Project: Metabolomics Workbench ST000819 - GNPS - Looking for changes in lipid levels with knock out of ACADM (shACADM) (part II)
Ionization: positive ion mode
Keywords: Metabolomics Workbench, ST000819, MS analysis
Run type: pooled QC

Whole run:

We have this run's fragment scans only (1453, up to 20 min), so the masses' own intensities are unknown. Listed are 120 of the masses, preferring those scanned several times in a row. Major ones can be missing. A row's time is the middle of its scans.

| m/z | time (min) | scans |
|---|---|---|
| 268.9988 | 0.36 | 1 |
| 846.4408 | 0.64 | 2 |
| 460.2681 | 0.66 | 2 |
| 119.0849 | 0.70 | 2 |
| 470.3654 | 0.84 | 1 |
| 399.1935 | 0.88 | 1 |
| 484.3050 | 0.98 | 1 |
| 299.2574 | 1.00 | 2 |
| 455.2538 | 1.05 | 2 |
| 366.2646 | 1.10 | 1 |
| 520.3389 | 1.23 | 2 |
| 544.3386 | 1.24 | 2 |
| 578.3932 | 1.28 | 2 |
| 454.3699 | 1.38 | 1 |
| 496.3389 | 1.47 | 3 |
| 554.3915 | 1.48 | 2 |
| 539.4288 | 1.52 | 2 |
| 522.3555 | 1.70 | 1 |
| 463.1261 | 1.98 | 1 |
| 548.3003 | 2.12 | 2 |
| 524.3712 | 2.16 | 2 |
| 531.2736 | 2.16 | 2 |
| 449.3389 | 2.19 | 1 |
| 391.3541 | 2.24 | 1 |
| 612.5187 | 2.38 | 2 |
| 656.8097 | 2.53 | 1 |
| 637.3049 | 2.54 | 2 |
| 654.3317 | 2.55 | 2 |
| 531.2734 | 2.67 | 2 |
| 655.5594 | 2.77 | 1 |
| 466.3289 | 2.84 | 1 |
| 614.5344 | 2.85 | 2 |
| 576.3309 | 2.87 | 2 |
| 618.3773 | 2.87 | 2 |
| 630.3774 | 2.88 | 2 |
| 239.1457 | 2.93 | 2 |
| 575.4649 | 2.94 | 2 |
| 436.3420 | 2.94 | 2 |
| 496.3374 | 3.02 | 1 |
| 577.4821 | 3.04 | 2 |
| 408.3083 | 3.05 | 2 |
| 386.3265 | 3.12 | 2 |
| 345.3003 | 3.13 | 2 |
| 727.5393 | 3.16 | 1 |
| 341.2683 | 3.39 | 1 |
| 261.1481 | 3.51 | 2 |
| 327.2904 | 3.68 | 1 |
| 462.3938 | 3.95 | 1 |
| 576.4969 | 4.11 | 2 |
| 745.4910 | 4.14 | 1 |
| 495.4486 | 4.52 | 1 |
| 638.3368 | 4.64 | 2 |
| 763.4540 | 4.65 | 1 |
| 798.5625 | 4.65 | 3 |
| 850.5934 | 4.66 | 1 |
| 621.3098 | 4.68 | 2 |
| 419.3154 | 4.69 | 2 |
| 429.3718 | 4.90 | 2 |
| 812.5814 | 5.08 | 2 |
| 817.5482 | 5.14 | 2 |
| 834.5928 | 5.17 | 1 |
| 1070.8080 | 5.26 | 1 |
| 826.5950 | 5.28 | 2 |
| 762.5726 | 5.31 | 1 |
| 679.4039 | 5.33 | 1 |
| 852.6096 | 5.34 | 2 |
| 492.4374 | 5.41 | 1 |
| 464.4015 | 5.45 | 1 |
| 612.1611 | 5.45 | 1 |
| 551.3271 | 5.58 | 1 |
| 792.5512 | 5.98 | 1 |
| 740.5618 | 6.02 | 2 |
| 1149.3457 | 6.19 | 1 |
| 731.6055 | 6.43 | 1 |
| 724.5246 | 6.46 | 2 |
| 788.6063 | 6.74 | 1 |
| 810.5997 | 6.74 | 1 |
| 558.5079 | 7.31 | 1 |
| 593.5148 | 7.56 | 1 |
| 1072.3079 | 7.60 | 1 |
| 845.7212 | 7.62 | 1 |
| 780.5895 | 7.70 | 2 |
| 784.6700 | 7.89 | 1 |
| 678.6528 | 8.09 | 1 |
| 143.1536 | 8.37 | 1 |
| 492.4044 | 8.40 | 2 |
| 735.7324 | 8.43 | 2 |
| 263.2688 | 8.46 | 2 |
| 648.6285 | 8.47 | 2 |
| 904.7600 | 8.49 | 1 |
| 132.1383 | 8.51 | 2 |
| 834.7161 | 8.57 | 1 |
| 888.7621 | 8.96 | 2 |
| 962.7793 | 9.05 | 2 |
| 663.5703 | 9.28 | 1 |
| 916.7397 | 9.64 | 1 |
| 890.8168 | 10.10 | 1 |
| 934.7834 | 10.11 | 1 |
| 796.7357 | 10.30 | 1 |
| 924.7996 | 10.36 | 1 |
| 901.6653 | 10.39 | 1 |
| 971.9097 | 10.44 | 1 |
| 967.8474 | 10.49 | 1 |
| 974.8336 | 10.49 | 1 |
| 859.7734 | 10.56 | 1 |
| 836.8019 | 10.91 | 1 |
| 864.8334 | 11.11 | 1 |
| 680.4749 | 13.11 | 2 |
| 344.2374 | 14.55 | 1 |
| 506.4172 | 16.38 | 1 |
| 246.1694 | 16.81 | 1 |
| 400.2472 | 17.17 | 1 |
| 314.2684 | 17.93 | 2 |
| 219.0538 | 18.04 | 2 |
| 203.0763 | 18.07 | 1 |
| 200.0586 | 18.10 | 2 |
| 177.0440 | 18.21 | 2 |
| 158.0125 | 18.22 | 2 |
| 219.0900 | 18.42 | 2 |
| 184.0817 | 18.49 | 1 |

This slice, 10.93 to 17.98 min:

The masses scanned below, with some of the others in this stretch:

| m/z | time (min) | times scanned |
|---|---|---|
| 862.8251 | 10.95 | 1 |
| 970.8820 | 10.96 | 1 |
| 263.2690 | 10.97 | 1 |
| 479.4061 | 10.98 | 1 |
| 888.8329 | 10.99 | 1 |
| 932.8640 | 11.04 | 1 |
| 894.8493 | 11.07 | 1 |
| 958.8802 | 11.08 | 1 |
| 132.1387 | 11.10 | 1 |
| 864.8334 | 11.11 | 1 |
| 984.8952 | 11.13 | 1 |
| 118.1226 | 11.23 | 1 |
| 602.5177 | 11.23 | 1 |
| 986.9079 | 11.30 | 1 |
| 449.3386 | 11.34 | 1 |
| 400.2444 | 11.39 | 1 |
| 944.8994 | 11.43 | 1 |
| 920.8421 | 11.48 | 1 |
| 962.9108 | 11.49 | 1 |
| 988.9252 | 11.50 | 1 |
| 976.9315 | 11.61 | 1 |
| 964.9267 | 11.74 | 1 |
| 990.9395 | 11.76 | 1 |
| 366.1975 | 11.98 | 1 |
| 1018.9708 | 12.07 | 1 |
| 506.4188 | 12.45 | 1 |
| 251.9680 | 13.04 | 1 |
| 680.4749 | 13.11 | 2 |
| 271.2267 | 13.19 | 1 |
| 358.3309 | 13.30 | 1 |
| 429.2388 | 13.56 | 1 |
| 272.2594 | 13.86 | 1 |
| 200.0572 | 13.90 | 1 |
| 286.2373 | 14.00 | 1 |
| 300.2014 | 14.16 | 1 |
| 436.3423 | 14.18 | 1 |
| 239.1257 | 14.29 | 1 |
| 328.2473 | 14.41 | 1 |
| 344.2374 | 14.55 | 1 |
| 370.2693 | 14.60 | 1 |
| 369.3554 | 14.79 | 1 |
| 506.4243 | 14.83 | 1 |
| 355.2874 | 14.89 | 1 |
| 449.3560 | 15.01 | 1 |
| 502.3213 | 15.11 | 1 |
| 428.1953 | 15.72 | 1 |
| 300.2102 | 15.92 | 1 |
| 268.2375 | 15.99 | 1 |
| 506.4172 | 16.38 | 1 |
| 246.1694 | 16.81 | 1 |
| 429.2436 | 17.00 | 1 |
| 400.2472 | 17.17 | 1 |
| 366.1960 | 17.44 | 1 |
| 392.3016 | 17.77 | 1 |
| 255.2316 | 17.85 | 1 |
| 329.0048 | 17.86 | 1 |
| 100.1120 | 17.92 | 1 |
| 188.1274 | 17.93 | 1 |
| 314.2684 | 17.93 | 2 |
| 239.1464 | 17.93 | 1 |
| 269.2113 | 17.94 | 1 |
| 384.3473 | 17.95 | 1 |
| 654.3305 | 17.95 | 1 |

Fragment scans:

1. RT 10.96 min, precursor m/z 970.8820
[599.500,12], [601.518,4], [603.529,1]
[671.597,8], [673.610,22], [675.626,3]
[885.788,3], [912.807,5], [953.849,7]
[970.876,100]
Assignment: Composition C62H116NO6+; not identified further. Likely class: Glycerolipids.
Fragment ions: m/z 599.500 C39H67O4+ | m/z 601.518 C39H69O4+ | m/z 671.597 C44H79O4+ | m/z 673.610 C44H81O4+ | m/z 675.626 C44H83O4+ | m/z 885.788 C57H105O6+ | m/z 912.807 C58H106NO6+ | m/z 953.849 C62H113O6+ | m/z 970.876 C62H116NO6+ precursor

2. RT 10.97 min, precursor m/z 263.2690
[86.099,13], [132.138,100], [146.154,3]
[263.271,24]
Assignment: Composition C14H35N2O2+; not identified further. Another ion of the same compound would help confirm this.
Fragment ions: m/z 132.138 C7H18NO+ | m/z 263.271 C14H35N2O2+ precursor

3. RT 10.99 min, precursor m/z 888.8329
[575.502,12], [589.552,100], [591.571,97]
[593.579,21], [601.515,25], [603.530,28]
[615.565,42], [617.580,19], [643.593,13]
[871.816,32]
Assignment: Tentative composition C57H110NO5+. Another ion of the same compound would help confirm this.

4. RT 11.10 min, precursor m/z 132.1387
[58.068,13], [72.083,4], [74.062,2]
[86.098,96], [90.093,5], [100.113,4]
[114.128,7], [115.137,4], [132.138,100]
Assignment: Composition C7H18NO+; not identified further. This scan alone may not settle the call. Some main peaks are unassigned, so the spectrum may be mixed.

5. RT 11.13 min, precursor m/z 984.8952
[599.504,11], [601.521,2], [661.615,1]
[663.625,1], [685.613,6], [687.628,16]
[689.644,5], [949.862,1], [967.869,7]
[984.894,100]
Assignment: Level 3: TG 60:4 | C63H114O6 | [M+NH4]+.
Fragment ions: m/z 599.504 C39H67O4+ | m/z 601.521 C39H69O4+ | m/z 661.615 C43H81O4+ | m/z 663.625 C43H83O4+ | m/z 685.613 C45H81O4+ | m/z 687.628 C45H83O4+ | m/z 689.644 C45H85O4+ | m/z 949.862 C63H113O5+ | m/z 967.869 C63H115O6+ | m/z 984.894 C63H118NO6+ precursor

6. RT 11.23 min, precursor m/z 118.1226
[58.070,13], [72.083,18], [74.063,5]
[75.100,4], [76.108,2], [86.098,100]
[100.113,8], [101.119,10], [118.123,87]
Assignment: Tentative composition C6H16NO+. This spectrum alone may not be enough to confirm it.

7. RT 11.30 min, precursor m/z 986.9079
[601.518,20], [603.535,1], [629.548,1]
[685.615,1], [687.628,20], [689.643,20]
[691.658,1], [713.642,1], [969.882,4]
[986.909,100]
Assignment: Level 3: TG 60:3 | C63H116O6 | [M+NH4]+.
Fragment ions: m/z 601.518 C39H69O4+ | m/z 603.535 C39H71O4+ | m/z 685.615 C45H81O4+ | m/z 687.628 C45H83O4+ | m/z 689.643 C45H85O4+ | m/z 713.642 C47H85O4+ | m/z 969.882 C63H117O6+ | m/z 986.909 C63H120NO6+ precursor

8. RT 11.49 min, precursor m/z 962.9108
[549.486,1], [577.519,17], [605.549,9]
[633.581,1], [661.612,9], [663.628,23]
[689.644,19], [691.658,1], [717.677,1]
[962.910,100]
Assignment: triacylglycerol; TG 58:1; C61H116O6; [M+NH4]+.
Fragment ions: m/z 549.486 C35H65O4+ | m/z 577.519 C37H69O4+ | m/z 605.549 C39H73O4+ | m/z 661.612 C43H81O4+ | m/z 663.628 C43H83O4+ | m/z 689.644 C45H85O4+ | m/z 962.910 C61H120NO6+ precursor

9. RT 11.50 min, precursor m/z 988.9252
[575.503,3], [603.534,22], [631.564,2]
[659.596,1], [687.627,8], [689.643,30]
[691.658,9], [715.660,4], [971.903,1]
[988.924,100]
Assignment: Lipid: TG 60:2 (C63H118O6, [M+NH4]+). Only the total of carbons and double bonds is known.
Fragment ions: m/z 575.503 C37H67O4+ | m/z 603.534 C39H71O4+ | m/z 631.564 C41H75O4+ | m/z 659.596 C43H79O4+ | m/z 687.627 C45H83O4+ | m/z 689.643 C45H85O4+ | m/z 691.658 C45H87O4+ | m/z 715.660 C47H87O4+ | m/z 971.903 C63H119O6+ | m/z 988.924 C63H122NO6+ precursor

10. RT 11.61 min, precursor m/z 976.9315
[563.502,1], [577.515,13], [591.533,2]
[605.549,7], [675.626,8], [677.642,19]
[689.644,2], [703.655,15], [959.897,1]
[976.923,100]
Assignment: Lipid: TG 59:1 (C62H118O6, [M+NH4]+).
Fragment ions: m/z 591.533 C38H71O4+ | m/z 605.549 C39H73O4+ | m/z 675.626 C44H83O4+ | m/z 677.642 C44H85O4+ | m/z 689.644 C45H85O4+ | m/z 976.923 C62H122NO6+ precursor

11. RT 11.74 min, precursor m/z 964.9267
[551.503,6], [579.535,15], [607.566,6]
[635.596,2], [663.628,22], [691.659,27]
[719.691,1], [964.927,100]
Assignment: Lipid: TG 58:0 (C61H118O6, [M+NH4]+).
Fragment ions: m/z 551.503 C35H67O4+ | m/z 579.535 C37H71O4+ | m/z 607.566 C39H75O4+ | m/z 635.596 C41H79O4+ | m/z 663.628 C43H83O4+ | m/z 691.659 C45H87O4+ | m/z 964.927 C61H122NO6+ precursor

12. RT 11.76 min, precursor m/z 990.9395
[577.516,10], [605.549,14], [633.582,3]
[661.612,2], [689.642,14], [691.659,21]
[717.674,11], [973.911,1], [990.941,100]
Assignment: triacylglycerol; TG 60:1; C63H120O6; [M+NH4]+. Sum composition; the individual chains are not resolved.
Fragment ions: m/z 577.516 C37H69O4+ | m/z 605.549 C39H73O4+ | m/z 633.582 C41H77O4+ | m/z 661.612 C43H81O4+ | m/z 689.642 C45H85O4+ | m/z 691.659 C45H87O4+ | m/z 717.674 C47H89O4+ | m/z 990.941 C63H124NO6+ precursor

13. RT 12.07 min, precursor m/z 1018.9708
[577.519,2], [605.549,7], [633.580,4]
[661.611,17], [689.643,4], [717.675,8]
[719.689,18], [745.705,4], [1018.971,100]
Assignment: Level 3: TG 62:1 | C65H124O6 | [M+NH4]+.
Fragment ions: m/z 577.519 C37H69O4+ | m/z 605.549 C39H73O4+ | m/z 633.580 C41H77O4+ | m/z 661.611 C43H81O4+ | m/z 689.643 C45H85O4+ | m/z 717.675 C47H89O4+ | m/z 719.689 C47H91O4+ | m/z 745.705 C49H93O4+ | m/z 1018.971 C65H128NO6+ precursor

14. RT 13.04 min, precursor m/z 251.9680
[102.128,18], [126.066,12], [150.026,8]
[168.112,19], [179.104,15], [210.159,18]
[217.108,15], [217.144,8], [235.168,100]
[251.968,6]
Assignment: Unassigned.

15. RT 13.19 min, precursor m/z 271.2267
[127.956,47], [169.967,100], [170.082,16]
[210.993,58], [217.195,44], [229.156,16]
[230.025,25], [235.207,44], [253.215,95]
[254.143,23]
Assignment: Precursor loses 2 H2O to 235.207, 3 H2O to 217.195.

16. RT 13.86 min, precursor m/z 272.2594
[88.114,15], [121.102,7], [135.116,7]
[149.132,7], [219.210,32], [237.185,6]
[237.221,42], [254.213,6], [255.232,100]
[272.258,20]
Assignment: Composition C16H34NO2+; not identified further.
Fragment ions: m/z 121.102 C9H13+ | m/z 135.116 C10H15+ | m/z 149.132 C11H17+ | m/z 219.210 C16H27+ | m/z 237.221 C16H29O+ | m/z 255.232 C16H31O2+ | m/z 272.258 C16H34NO2+ precursor

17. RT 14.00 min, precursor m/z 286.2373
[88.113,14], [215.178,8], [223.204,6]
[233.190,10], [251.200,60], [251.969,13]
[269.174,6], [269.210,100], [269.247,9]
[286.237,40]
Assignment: Tentative composition C16H32NO3+.
Fragment ions: m/z 215.178 C16H23+ | m/z 233.190 C16H25O+ | m/z 251.200 C16H27O2+ | m/z 269.210 C16H29O3+ | m/z 286.237 C16H32NO3+ precursor

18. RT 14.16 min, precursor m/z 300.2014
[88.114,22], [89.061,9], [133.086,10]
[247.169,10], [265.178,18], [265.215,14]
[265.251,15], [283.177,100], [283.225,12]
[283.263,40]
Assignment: Low-mass fragments fit 89.061 C4H9O2+.

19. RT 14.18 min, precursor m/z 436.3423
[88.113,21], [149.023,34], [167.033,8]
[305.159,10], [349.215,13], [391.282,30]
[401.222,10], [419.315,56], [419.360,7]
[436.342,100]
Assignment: Composition C26H46NO4+; not identified further.
Fragment ions: m/z 149.023 C8H5O3+ | m/z 391.282 C24H39O4+ | m/z 419.315 C26H43O4+ | m/z 436.342 C26H46NO4+ precursor
Possible structures for C26H42O4 [M+NH4]+ (probability): 38% Diisononyl phthalate, CC(C)CCCCCCOC(=O)c1ccccc1C(=O)OCCCCCCC(C)C | 6% Dinonyl phthalate, CCCCCCCCCOC(=O)c1ccccc1C(=O)OCCCCCCCCC | 4% Octyl decyl phthalate, CCCCCCCCCCOC(=O)c1ccccc1C(=O)OCCCCCCCC | 52% something else

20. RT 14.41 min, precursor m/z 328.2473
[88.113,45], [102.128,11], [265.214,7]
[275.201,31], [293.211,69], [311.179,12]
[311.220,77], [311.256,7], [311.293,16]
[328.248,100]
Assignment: Tentative composition C18H34NO4+.
Fragment ions: m/z 275.201 C18H27O2+ | m/z 293.211 C18H29O3+ | m/z 311.220 C18H31O4+ | m/z 328.248 C18H34NO4+ precursor

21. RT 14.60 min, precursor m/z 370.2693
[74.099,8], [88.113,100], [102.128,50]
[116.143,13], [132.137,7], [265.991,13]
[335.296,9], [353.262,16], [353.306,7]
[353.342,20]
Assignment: Low-mass fragments fit 116.143 C7H18N+, 102.128 C6H16N+.

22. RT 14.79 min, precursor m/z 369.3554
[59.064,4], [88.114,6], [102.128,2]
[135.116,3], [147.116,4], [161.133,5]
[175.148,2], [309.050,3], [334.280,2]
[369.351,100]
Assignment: Low-mass fragments fit 161.133 C12H17+, 147.116 C11H15+, 102.128 C6H16N+.

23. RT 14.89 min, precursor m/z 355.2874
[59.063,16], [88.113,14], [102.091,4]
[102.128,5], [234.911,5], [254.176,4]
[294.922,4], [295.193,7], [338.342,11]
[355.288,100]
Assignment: Low-mass fragments fit 102.128 C6H16N+.

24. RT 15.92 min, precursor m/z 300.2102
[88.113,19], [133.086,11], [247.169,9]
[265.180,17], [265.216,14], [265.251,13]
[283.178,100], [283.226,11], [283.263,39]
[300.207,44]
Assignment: No annotation.

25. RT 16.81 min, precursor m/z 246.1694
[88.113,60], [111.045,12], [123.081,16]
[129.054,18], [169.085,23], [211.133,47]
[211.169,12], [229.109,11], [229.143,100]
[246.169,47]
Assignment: Precursor loses NH3 to 229.143, H2O + NH3 to 211.133.

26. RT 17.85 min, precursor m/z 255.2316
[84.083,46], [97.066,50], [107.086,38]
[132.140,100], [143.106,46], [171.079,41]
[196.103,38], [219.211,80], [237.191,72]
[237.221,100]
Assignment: Precursor loses H2O to 237.221, 2 H2O to 219.211.

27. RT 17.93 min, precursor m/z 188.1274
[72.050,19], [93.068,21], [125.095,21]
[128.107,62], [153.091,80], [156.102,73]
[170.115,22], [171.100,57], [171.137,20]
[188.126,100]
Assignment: Precursor loses NH3 to 171.100, CH4O to 156.102, H2O + NH3 to 153.091, C2H4O2 to 128.107. Candidate ion formulas, none certain: C9H18NO3+, score 0.83. Top candidate: [M+H]+ of C9H17NO3. Under C9H18NO3+: fragments: 156.102 C8H14NO2+, 153.091 C9H13O2+, 128.107 C7H14NO+.

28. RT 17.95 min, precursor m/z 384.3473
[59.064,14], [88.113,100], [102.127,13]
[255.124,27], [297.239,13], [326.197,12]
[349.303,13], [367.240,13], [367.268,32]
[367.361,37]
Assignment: Tentative composition C23H46NO3+.

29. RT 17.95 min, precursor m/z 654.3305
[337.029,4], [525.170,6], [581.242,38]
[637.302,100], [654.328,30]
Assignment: Tentatively CC(C)(C)c1ccc(OP2(=O)OCC3(CO2)COP(=O)(Oc2ccc(C(C)(C)C)cc2C(C)(C)C)OC3)c(C(C)(C)C)c1 or a related isomer (C33H50O8P2, [M+NH4]+).
Fragment ions: m/z 581.242 C29H43O8P2+ | m/z 637.302 C33H51O8P2+ | m/z 654.328 C33H54NO8P2+ precursor
Possible structures for C33H50O8P2 [M+NH4]+ (probability): 37% CC(C)(C)c1ccc(OP2(=O)OCC3(CO2)COP(=O)(Oc2ccc(C(C)(C)C)cc2C(C)(C)C)OC3)c(C(C)(C)C)c1 | 63% something else

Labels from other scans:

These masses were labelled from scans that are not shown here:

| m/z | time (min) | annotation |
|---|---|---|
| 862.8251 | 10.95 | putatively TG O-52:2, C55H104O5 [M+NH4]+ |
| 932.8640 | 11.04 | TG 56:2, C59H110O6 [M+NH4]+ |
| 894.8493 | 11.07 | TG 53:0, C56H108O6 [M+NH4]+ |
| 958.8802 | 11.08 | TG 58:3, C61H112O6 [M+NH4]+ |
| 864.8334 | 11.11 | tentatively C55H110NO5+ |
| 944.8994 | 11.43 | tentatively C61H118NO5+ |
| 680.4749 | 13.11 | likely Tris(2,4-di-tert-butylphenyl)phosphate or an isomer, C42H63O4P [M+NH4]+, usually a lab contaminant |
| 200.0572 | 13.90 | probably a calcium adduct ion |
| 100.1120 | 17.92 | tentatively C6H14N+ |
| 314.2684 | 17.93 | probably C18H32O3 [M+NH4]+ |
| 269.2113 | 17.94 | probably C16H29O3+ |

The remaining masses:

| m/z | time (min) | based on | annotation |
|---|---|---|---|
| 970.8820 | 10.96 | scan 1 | C62H116NO6+ |
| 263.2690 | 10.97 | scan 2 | probably C14H35N2O2+ |
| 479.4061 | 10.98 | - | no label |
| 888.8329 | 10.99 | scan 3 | tentatively C57H110NO5+ |
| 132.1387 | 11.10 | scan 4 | probably C7H18NO+ (the spectrum may be mixed) |
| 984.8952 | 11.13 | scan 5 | TG 60:4, C63H114O6 [M+NH4]+ |
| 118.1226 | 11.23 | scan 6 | tentatively C6H16NO+ |
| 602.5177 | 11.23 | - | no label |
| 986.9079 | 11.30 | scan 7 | TG 60:3, C63H116O6 [M+NH4]+ |
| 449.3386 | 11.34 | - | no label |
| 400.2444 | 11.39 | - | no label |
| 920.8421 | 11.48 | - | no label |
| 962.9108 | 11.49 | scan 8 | TG 58:1, C61H116O6 [M+NH4]+ |
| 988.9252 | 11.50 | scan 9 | TG 60:2, C63H118O6 [M+NH4]+ |
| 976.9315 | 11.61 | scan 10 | TG 59:1, C62H118O6 [M+NH4]+ |
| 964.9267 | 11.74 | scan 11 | TG 58:0, C61H118O6 [M+NH4]+ |
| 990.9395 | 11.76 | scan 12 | TG 60:1, C63H120O6 [M+NH4]+ |
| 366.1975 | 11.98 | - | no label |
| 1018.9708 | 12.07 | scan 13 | TG 62:1, C65H124O6 [M+NH4]+ |
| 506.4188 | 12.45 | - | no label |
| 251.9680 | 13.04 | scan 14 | no label |
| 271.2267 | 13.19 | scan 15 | no label |
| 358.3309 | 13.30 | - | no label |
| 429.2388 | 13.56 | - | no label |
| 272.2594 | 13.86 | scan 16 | C16H34NO2+ |
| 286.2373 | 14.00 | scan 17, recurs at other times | tentatively C16H32NO3+ (perhaps background, or a peak's tail) |
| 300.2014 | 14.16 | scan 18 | no label |
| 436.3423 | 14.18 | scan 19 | C26H46NO4+ |
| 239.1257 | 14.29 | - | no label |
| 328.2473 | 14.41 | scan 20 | tentatively C18H34NO4+ |
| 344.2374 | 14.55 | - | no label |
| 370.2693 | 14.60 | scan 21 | no label |
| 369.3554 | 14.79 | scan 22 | no label |
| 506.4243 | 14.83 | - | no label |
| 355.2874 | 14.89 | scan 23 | no label |
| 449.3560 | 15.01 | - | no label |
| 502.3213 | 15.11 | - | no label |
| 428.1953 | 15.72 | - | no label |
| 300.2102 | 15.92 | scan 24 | no label |
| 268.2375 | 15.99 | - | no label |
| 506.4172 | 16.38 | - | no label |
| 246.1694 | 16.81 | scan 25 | no label |
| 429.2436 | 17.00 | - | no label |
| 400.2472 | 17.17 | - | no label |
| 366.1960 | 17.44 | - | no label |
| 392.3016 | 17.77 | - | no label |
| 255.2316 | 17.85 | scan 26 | no label |
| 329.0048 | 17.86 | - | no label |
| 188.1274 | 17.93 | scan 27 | no label |
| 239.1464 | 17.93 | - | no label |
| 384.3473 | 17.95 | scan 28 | tentatively C23H46NO3+ |
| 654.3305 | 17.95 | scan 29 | tentatively CC(C)(C)c1ccc(OP2(=O)OCC3(CO2)COP(=O)(Oc2ccc(C(C)(C)C)cc2C(C)(C)C)OC3)c(C(C)(C)C)c1 or an isomer, C33H50O8P2 [M+NH4]+, usually a lab contaminant |